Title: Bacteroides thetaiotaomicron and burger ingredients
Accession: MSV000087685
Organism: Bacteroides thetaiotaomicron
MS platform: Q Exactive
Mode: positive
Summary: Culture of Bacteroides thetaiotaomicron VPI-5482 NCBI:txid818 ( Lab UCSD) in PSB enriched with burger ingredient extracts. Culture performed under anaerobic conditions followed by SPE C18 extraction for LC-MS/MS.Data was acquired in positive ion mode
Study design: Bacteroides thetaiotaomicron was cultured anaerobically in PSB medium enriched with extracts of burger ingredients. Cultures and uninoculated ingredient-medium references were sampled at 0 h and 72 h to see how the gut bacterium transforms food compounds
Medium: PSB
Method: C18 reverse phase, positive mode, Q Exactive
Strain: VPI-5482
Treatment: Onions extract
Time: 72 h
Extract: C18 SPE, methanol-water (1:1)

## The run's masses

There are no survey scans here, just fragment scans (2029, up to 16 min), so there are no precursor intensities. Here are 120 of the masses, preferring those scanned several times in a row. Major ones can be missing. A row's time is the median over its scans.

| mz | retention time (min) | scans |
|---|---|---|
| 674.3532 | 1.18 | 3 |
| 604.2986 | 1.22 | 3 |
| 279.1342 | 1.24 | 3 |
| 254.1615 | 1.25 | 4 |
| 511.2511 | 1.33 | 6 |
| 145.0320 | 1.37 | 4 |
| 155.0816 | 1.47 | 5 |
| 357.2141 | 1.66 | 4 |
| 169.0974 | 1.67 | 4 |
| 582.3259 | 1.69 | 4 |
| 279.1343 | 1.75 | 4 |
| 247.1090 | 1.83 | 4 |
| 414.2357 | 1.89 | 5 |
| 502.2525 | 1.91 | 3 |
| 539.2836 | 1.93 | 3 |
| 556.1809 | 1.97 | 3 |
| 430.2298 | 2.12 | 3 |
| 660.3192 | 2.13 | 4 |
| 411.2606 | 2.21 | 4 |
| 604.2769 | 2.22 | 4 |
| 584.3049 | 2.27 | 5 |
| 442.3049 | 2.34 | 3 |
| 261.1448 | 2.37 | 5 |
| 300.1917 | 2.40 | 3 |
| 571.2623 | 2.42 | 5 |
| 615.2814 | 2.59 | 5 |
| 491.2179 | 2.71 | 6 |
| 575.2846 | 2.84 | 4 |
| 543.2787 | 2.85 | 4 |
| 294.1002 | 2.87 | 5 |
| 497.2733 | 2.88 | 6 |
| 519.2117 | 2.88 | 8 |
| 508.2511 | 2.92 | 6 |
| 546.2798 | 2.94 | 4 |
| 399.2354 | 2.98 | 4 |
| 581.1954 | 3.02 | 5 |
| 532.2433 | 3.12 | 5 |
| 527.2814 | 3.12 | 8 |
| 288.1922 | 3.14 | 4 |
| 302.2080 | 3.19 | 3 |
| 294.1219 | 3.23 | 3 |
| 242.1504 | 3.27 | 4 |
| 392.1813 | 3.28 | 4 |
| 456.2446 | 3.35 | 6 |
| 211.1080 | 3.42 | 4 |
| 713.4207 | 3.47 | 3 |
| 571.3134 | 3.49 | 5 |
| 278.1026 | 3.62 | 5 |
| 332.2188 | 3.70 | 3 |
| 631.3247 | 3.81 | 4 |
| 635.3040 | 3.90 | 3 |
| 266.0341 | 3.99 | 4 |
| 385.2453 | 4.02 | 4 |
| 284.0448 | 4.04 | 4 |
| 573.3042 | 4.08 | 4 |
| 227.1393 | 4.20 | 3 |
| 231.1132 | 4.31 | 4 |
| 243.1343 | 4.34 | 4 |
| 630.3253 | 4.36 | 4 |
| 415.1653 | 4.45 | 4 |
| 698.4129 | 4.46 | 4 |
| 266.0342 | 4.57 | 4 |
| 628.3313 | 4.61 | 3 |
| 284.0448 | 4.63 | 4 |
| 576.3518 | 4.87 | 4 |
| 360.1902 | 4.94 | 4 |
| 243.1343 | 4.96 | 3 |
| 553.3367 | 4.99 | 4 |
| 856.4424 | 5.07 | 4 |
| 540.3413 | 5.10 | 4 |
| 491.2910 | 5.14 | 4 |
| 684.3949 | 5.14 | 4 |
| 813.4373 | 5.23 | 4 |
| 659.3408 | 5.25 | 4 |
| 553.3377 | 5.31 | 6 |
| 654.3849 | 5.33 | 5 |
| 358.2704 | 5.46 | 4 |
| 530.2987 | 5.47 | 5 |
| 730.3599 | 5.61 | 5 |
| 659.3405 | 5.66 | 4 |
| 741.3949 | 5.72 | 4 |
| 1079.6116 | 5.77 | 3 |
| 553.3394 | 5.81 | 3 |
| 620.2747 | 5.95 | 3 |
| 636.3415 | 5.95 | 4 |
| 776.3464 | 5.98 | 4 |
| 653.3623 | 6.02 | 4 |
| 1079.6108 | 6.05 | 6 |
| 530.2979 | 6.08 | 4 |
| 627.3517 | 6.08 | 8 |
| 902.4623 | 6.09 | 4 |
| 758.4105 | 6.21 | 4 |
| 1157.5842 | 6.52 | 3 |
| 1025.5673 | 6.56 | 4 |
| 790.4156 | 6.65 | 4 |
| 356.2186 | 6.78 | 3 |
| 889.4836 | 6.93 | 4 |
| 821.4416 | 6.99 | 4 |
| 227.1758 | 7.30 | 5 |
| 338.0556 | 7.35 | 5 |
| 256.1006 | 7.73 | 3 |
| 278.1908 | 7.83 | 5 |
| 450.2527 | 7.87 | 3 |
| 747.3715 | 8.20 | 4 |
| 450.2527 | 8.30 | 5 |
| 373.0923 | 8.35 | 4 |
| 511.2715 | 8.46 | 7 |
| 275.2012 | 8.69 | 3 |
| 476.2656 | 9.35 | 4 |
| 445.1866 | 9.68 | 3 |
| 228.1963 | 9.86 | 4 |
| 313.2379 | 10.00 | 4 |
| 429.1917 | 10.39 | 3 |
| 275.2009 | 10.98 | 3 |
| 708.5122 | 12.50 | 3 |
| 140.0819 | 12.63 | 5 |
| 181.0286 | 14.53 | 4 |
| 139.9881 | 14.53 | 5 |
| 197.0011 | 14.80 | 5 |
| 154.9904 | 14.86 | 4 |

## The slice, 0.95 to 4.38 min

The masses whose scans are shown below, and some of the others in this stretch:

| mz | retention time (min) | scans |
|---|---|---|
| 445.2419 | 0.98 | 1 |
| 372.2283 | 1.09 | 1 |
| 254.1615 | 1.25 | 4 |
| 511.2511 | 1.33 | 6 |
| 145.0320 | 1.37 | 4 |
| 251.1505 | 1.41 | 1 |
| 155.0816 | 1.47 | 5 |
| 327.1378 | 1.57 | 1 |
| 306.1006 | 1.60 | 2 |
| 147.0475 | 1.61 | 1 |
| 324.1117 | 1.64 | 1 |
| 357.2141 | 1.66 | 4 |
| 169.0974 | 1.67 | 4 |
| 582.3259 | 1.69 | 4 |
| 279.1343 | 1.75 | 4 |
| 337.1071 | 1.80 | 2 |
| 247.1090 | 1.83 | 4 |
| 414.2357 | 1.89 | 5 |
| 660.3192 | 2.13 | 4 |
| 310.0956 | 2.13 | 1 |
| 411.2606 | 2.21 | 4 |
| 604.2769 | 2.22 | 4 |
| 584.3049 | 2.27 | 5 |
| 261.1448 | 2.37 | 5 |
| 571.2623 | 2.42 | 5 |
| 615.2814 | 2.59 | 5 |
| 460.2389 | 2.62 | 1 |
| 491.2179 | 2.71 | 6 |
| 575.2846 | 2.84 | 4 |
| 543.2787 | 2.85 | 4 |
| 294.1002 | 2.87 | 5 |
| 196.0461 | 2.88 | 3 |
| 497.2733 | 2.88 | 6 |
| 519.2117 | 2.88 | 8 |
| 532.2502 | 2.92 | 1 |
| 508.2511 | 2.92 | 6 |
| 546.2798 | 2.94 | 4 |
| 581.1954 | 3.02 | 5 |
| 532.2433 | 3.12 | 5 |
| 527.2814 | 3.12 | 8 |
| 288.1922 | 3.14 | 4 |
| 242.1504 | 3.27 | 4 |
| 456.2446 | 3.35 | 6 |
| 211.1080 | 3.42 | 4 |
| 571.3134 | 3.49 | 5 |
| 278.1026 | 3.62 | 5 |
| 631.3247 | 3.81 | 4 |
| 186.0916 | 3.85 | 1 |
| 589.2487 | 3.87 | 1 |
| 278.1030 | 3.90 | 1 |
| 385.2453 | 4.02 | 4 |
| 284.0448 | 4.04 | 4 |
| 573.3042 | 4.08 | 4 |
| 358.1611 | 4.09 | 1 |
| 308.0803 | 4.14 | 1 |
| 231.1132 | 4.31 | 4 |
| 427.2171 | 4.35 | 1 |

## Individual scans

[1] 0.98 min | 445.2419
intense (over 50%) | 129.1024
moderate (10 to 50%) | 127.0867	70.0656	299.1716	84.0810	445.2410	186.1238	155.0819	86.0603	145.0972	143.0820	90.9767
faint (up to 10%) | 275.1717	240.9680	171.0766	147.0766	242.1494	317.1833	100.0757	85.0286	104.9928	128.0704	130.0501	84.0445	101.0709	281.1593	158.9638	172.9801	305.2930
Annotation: Likely formula C18H32N6O7 ([M+H]+, ion C18H33N6O7+). Likely class: Polypeptides.
Peak formulas, by exact mass:
- 70.0656: C4H8N+
- 84.0810: C5H10N+
- 85.0286: C4H5O2+
- 86.0603: C4H8NO+
- 100.0757: C5H10NO+
- 127.0867: C6H11N2O+
- 128.0704: C6H10NO2+
- 129.1024: C6H13N2O+
- 143.0820: C6H11N2O2+
- 145.0972: C6H13N2O2+
- 147.0766: C5H11N2O3+
- 155.0819: C7H11N2O2+
- 171.0766: C7H11N2O3+
- 186.1238: C8H16N3O2+
- 242.1494: C11H20N3O3+
- 275.1717: C11H23N4O4+
- 299.1716: C13H23N4O4+
- 445.2410: C18H33N6O7+ (precursor)

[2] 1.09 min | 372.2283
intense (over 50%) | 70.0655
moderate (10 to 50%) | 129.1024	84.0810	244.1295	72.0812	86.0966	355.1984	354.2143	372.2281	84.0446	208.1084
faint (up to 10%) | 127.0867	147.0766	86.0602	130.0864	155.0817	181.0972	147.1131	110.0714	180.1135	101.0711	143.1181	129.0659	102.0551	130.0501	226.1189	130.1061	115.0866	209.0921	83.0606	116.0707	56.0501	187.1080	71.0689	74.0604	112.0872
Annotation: Formula only (level 4): C21H29N3O3, [M+H]+.
Peak formulas, by exact mass:
- 70.0655: C4H8N+
- 72.0812: C4H10N+
- 84.0446: C4H6NO+
- 84.0810: C5H10N+
- 86.0602: C4H8NO+
- 86.0966: C5H12N+
- 101.0711: C4H9N2O+
- 102.0551: C4H8NO2+
- 110.0714: C5H8N3+
- 127.0867: C6H11N2O+
- 129.0659: C5H9N2O2+
- 129.1024: C6H13N2O+
- 130.0501: C5H8NO3+
- 130.0864: C6H12NO2+
- 143.1181: C7H15N2O+
- 147.0766: C5H11N2O3+
- 147.1131: C6H15N2O2+
- 155.0817: C7H11N2O2+
- 180.1135: C9H14N3O+
- 181.0972: C9H13N2O2+
- 208.1084: C10H14N3O2+
- 226.1189: C10H16N3O3+
- 372.2281: C21H30N3O3+ (precursor)

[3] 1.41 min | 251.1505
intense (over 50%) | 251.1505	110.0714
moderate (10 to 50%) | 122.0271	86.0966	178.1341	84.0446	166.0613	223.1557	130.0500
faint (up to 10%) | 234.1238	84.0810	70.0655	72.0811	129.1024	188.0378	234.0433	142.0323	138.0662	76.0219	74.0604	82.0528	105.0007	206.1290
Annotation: The ion is C12H19N4O2+. Likely class: Carboxylic acids and derivatives. Possibly formed in the source.
Peak formulas, by exact mass:
- 70.0655: C4H8N+
- 72.0811: C4H10N+
- 74.0604: C3H8NO+
- 84.0446: C4H6NO+
- 84.0810: C5H10N+
- 86.0966: C5H12N+
- 110.0714: C5H8N3+
- 129.1024: C6H13N2O+
- 138.0662: C6H8N3O+
- 166.0613: C7H8N3O2+ (C5H11N lost)
- 178.1341: C10H16N3+ (C2H3NO2 lost)
- 223.1557: C11H19N4O+ (CO lost)
- 234.1238: C12H16N3O2+ (NH3 lost)
- 251.1505: C12H19N4O2+ (precursor)

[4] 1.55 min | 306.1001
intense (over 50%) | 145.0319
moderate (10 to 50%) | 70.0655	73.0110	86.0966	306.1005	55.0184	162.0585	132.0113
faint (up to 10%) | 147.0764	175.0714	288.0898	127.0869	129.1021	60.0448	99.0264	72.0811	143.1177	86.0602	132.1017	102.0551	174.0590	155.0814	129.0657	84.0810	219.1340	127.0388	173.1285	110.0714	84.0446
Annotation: The ion is C12H20NO6S+. Likely class: Carboxylic acids and derivatives.
Peak formulas, by exact mass:
- 55.0184: C3H3O+
- 60.0448: C2H6NO+
- 70.0655: C4H8N+
- 72.0811: C4H10N+
- 73.0110: C3H5S+
- 84.0810: C5H10N+
- 86.0602: C4H8NO+
- 86.0966: C5H12N+
- 99.0264: C5H7S+
- 102.0551: C4H8NO2+
- 132.0113: C4H6NO2S+
- 132.1017: C6H14NO2+
- 145.0319: C6H9O2S+
- 162.0585: C6H12NO2S+
- 174.0590: C7H12NO2S+
- 288.0898: C12H18NO5S+ (H2O lost)
- 306.1005: C12H20NO6S+ (precursor)
Candidates for C12H21NO7S [M+H-H2O]+, with the chance of each:
- C=CCSCC(NCC(=O)C(O)C(O)C(O)CO)C(=O)O, p=0.30
- C=CCSCC(NCC1(O)OCC(O)C(O)C1O)C(=O)O, p=0.09
- other, p=0.61

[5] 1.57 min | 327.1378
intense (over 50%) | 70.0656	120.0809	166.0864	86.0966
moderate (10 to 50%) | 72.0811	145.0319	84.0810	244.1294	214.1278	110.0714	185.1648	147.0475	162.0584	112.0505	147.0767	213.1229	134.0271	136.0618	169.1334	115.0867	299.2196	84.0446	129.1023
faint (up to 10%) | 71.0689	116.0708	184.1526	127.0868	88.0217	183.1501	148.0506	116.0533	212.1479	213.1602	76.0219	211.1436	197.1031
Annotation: Tentative formulas, best first: C15H23N2O4S+, score 0.30. Small ions: 169.1334 C9H17N2O+, 166.0864 C9H12NO2+, 147.0767 C5H11N2O3+, 136.0618 C5H6N5+, 129.1023 C6H13N2O+, 127.0868 C6H11N2O+, 120.0809 C8H10N+, 116.0708 C5H10NO2+, 115.0867 C5H11N2O+, 112.0505 C4H6N3O+, 110.0714 C5H8N3+, 86.0966 C5H12N+, 84.0810 C5H10N+, 84.0446 C4H6NO+, 72.0811 C4H10N+, 70.0656 C4H8N+. Commonly read as 120.0809 (phenylalanine immonium), 110.0714 (histidine immonium), 86.0966 (leucine or isoleucine immonium), though other structures fit.

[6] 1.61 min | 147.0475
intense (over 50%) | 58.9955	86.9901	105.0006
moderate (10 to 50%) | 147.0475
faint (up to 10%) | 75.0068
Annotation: Likely formula C6H10O2S ([M+H]+, ion C6H11O2S+).
Peak formulas, by exact mass:
- 58.9955: C2H3S+ (C4H8O2 lost)
- 86.9901: C3H3OS+ (C3H8O lost)
- 105.0006: C3H5O2S+ (C3H6 lost)
- 147.0475: C6H11O2S+ (precursor)
Candidates for C6H10O2S [M+H]+, with the chance of each:
- 3-propan-2-ylsulfanylprop-2-enoic acid, CC(C)SC=CC(=O)O, p=0.18
- 3-propylsulfanylprop-2-enoic acid, CCCSC=CC(=O)O, p=0.06
- other, p=0.76

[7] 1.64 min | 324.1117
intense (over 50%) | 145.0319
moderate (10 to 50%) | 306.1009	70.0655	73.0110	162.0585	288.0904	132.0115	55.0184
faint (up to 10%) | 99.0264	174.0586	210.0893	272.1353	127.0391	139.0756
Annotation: Likely formula C12H21NO7S ([M+H]+, ion C12H22NO7S+). Likely class: Carboxylic acids and derivatives.
Peak formulas, by exact mass:
- 55.0184: C3H3O+
- 70.0655: C4H8N+
- 73.0110: C3H5S+
- 99.0264: C5H7S+
- 132.0115: C4H6NO2S+
- 145.0319: C6H9O2S+
- 162.0585: C6H12NO2S+
- 174.0586: C7H12NO2S+
- 288.0904: C12H18NO5S+ (2 H2O lost)
- 306.1009: C12H20NO6S+ (H2O lost)
Candidates for C12H21NO7S [M+H]+, with the chance of each:
- C=CCSCC(NCC(=O)C(O)C(O)C(O)CO)C(=O)O, p=0.26
- C=CCSCC(NCC1(O)OCC(O)C(O)C1O)C(=O)O, p=0.08
- C=CCSCC(NCC1(O)OC(CO)C(O)C1O)C(=O)O (in silico), p=0.03
- other, p=0.63

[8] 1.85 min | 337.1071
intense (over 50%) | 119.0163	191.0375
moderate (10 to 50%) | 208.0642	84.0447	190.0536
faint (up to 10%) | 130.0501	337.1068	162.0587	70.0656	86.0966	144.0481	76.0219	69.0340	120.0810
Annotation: Glutamyl-S-(C4H7O2)-Cysteine, CC(CSCC(NC(=O)CCC(N)C(=O)O)C(=O)O)C(=O)O or a close isomer (C12H20N2O7S, [M+H]+).
Peak formulas, by exact mass:
- 70.0656: C4H8N+
- 84.0447: C4H6NO+
- 86.0966: C5H12N+
- 119.0163: C4H7O2S+
- 130.0501: C5H8NO3+
- 162.0587: C6H12NO2S+
- 190.0536: C7H12NO3S+
- 191.0375: C7H11O4S+
- 208.0642: C7H14NO4S+
- 337.1068: C12H21N2O7S+ (precursor)
Candidates for C12H20N2O7S [M+H]+, with the chance of each:
- Glutamyl-S-(C4H7O2)-Cysteine, CC(CSCC(NC(=O)CCC(N)C(=O)O)C(=O)O)C(=O)O, p=0.29
- other, p=0.71

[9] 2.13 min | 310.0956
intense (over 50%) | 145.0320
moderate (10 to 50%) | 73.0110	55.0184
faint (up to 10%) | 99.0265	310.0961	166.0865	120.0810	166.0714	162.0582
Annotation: The ion is C11H20NO7S+.
Peak formulas, by exact mass:
- 55.0184: C3H3O+
- 73.0110: C3H5S+
- 99.0265: C5H7S+
- 120.0810: C8H10N+
- 145.0320: C6H9O2S+
- 166.0865: C9H12NO2+
- 310.0961: C11H20NO7S+ (precursor)

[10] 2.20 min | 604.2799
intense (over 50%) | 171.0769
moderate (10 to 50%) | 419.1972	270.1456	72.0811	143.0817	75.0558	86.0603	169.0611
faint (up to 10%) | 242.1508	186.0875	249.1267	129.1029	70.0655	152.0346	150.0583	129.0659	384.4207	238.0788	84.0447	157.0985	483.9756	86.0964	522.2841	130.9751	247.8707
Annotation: Small ions: 171.0769 C7H11N2O3+, 169.0611 C7H9N2O3+, 143.0817 C6H11N2O2+, 129.1029 C6H13N2O+, 129.0659 C5H9N2O2+, 86.0603 C4H8NO+, 75.0558 C2H7N2O+, 72.0811 C4H10N+, 70.0655 C4H8N+.

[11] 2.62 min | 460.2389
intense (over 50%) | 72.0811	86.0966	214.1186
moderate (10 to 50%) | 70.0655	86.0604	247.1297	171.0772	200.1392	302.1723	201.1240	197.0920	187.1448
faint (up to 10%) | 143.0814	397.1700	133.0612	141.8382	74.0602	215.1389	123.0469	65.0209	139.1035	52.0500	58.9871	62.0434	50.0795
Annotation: Small ions: 143.0814 C6H11N2O2+, 86.0966 C5H12N+, 86.0604 C4H8NO+, 74.0602 C3H8NO+, 72.0811 C4H10N+, 70.0655 C4H8N+. Commonly read as 86.0966 (leucine or isoleucine immonium), 70.0655 (proline immonium), though other structures fit.

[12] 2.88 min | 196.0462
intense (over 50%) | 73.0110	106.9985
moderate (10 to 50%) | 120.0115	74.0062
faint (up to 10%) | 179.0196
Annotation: Likely formula C6H13NO2S2 ([M+H]+, ion C6H14NO2S2+). Likely class: Carboxylic acids and derivatives.
Peak formulas, by exact mass:
- 73.0110: C3H5S+
- 74.0062: C2H4NS+
- 106.9985: C3H7S2+ (C3H7NO2 lost)
- 120.0115: C3H6NO2S+ (C3H8S lost)
- 179.0196: C6H11O2S2+ (NH3 lost)
Candidates for C6H13NO2S2 [M+H]+, with the chance of each:
- CCCSSCC(N)C(=O)O, p=0.46
- 2-amino-3-(propan-2-yldisulfanyl)propanoic acid, CC(C)SSCC(N)C(=O)O, p=0.06
- other, p=0.48

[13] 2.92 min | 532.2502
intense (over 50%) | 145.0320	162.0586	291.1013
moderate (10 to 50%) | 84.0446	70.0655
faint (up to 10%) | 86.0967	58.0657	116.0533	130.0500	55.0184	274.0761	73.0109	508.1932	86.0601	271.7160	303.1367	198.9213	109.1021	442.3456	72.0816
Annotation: Tentative formulas, best first: C25H43NO7PS+, score 0.08. Small ions: 130.0500 C5H8NO3+, 86.0967 C5H12N+, 84.0446 C4H6NO+, 70.0655 C4H8N+, 58.0657 C3H8N+.

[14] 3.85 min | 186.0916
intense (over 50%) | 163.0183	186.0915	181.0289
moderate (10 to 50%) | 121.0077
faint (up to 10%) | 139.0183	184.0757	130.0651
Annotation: Best ion formula, uncertain: C12H12NO+. The call may need more than this one scan. Some main peaks are unassigned, so the spectrum may be mixed.

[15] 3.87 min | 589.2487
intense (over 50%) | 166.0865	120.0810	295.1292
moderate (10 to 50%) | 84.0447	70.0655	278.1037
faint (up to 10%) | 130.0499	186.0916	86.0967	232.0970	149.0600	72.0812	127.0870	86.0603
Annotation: The ion is C28H37N4O10+. Likely class: Carboxylic acids and derivatives.
Peak formulas, by exact mass:
- 70.0655: C4H8N+
- 84.0447: C4H6NO+
- 86.0967: C5H12N+
- 120.0810: C8H10N+
- 130.0499: C5H8NO3+
- 149.0600: C9H9O2+
- 166.0865: C9H12NO2+
- 186.0916: C12H12NO+
- 232.0970: C13H14NO3+
- 295.1292: C14H19N2O5+

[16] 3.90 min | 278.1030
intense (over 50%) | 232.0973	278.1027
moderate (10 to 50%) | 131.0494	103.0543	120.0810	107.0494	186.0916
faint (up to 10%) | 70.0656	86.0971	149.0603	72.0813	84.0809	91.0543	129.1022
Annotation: Likely formula C14H15NO5 ([M+H]+, ion C14H16NO5+). Likely class: Carboxylic acids and derivatives.
Peak formulas, by exact mass:
- 70.0656: C4H8N+
- 72.0813: C4H10N+
- 84.0809: C5H10N+
- 103.0543: C8H7+
- 107.0494: C7H7O+
- 120.0810: C8H10N+
- 131.0494: C9H7O+
- 149.0603: C9H9O2+
- 186.0916: C12H12NO+ (C2H4O4 lost)
- 232.0973: C13H14NO3+ (CH2O2 lost)
- 278.1027: C14H16NO5+ (precursor)
Candidates, with the chance of each:
- O=C(O)C1CCC(=O)N1C(Cc1ccccc1)C(=O)O as [M+H]+ (in silico), p=0.17
- 2-[[(1R)-1-carboxy-2-phenylethyl]amino]pentanedioic acid, O=C(O)CCC(NC(Cc1ccccc1)C(=O)O)C(=O)O as [M+H-H2O]+, p=0.07
- O=C(O)C1CC(=O)N(C(Cc2ccccc2)C(=O)O)C1 as [M+H]+, p=0.05
- CC(=CC(=O)O)C(=O)NC(Cc1ccccc1)C(=O)O as [M+H]+, p=0.04
- other, p=0.67

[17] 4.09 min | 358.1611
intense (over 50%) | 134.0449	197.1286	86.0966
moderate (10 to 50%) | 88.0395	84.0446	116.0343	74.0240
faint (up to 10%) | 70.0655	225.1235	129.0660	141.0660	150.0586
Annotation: Likely formula C15H23N3O7 ([M+H]+, ion C15H24N3O7+).
Peak formulas, by exact mass:
- 70.0655: C4H8N+
- 74.0240: C2H4NO2+
- 84.0446: C4H6NO+
- 86.0966: C5H12N+
- 88.0395: C3H6NO2+
- 116.0343: C4H6NO3+
- 129.0660: C5H9N2O2+
- 134.0449: C4H8NO4+
- 141.0660: C6H9N2O2+
- 197.1286: C10H17N2O2+
- 225.1235: C11H17N2O3+
Candidates, with the chance of each:
- CC(C)CC(NC(=O)C1CCC(=O)N1)C(=O)NC(CC(=O)O)C(=O)O as [M+H]+ (in silico), p=0.16
- Glu-Leu-Asp, CC(C)CC(NC(=O)C(N)CCC(=O)O)C(=O)NC(CC(=O)O)C(=O)O as [M+H-H2O]+, p=0.04
- other, p=0.80

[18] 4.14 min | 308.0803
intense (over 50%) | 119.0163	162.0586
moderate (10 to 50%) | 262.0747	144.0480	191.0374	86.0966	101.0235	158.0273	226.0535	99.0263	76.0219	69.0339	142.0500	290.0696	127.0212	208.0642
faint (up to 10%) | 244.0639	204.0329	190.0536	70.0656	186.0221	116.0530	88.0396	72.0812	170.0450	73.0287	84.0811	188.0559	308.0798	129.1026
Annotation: The ion is C11H18NO7S+. Likely class: Carboxylic acids and derivatives.
Peak formulas, by exact mass:
- 69.0339: C4H5O+
- 70.0656: C4H8N+
- 72.0812: C4H10N+
- 73.0287: C3H5O2+
- 76.0219: C2H6NS+
- 84.0811: C5H10N+
- 86.0966: C5H12N+
- 88.0396: C3H6NO2+
- 99.0263: C5H7S+
- 101.0235: C4H5O3+
- 116.0530: C5H10NS+
- 119.0163: C4H7O2S+
- 127.0212: C6H7OS+
- 142.0500: C6H8NO3+
- 144.0480: C6H10NOS+
- 158.0273: C6H8NO2S+
- 162.0586: C6H12NO2S+
- 170.0450: C7H8NO4+
- 186.0221: C7H8NO3S+
- 188.0559: C7H10NO5+
- 190.0536: C7H12NO3S+
- 191.0374: C7H11O4S+
- 204.0329: C7H10NO4S+
- 208.0642: C7H14NO4S+
- 226.0535: C10H12NO3S+
- 244.0639: C10H14NO4S+ (CH2O2 + H2O lost)
- 262.0747: C10H16NO5S+ (CH2O2 lost)
- 290.0696: C11H16NO6S+ (H2O lost)
- 308.0798: C11H18NO7S+ (precursor)

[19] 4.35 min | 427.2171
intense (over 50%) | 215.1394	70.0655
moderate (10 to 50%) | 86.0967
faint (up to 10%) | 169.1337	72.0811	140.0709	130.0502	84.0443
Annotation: Best ion formula, uncertain: C17H32N4NaO7+. This ion alone may not settle the call.
Peak formulas, by exact mass:
- 70.0655: C4H8N+
- 72.0811: C4H10N+
- 86.0967: C5H12N+
- 130.0502: C5H8NO3+
- 140.0709: C7H10NO2+
- 169.1337: C9H17N2O+
- 215.1394: C10H19N2O3+

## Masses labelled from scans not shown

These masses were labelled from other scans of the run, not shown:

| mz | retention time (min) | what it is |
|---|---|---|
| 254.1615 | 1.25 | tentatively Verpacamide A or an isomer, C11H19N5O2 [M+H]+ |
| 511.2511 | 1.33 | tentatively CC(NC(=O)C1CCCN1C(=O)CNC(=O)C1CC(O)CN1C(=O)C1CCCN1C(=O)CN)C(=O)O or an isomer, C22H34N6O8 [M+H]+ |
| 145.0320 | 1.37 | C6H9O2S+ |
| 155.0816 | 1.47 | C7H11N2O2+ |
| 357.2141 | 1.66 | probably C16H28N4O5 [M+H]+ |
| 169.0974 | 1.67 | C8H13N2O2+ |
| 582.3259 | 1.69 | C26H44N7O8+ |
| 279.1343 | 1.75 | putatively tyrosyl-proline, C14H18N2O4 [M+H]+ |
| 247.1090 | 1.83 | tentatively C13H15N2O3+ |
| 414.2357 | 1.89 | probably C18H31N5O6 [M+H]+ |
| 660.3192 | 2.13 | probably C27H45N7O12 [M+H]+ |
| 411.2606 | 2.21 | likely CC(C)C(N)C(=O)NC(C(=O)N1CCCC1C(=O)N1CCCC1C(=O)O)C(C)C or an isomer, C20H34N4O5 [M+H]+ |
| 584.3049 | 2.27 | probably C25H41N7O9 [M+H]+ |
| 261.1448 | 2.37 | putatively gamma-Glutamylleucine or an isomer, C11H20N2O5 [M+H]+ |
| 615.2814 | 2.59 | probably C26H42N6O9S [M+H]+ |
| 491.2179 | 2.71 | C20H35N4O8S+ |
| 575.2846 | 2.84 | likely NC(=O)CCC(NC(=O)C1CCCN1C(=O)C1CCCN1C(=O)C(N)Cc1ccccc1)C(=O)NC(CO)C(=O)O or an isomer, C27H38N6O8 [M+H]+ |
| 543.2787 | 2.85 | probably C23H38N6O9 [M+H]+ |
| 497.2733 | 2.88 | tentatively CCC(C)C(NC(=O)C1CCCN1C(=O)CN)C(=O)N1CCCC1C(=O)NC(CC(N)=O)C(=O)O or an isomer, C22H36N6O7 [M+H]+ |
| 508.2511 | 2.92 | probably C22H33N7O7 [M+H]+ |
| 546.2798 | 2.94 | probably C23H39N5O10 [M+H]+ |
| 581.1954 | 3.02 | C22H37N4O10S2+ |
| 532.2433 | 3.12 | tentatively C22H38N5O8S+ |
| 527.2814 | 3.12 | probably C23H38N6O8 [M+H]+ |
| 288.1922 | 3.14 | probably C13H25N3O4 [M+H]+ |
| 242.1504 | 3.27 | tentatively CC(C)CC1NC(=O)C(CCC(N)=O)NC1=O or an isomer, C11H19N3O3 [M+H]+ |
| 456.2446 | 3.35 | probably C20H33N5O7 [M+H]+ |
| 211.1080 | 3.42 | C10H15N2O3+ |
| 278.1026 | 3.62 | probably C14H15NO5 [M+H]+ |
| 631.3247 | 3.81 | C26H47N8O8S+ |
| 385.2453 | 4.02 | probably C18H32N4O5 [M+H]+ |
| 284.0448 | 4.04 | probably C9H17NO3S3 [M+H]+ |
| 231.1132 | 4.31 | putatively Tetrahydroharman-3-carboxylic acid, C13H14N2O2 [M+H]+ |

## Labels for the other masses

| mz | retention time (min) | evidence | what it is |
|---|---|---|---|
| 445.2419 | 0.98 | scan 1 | probably C18H32N6O7 [M+H]+ |
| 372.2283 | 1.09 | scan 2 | probably C21H29N3O3 [M+H]+ |
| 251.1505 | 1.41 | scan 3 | C12H19N4O2+ |
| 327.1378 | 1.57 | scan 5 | no label |
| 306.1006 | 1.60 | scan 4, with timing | probably [M+H-H2O]+ of the molecule that gives 324.1117 (C12H21NO7S) |
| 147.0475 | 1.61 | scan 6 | probably C6H10O2S [M+H]+ |
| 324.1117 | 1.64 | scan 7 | probably C12H21NO7S [M+H]+ |
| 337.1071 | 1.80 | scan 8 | Glutamyl-S-(C4H7O2)-Cysteine or an isomer, C12H20N2O7S [M+H]+ |
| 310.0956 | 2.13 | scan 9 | C11H20NO7S+ |
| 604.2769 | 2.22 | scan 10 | no label |
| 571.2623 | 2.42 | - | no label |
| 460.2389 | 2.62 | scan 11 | no label |
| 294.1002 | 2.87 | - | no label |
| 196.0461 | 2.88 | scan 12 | probably C6H13NO2S2 [M+H]+ |
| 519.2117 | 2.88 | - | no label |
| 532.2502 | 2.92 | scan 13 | no label |
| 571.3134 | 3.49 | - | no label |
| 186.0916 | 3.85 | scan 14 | tentatively C12H12NO+ (the spectrum may be mixed) |
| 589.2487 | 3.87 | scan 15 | C28H37N4O10+ |
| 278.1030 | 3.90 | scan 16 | probably C14H15NO5 [M+H]+ |
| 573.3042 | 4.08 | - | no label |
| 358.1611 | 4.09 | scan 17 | probably C15H23N3O7 [M+H]+ |
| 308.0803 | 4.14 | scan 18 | C11H18NO7S+ |
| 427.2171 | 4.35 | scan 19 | tentatively C17H32N4NaO7+ |

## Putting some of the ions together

- At 1.64 min, 2 masses probably come from one molecule, C12H21NO7S: 324.1117 [M+H]+ and 306.1006 [M+H-H2O]+.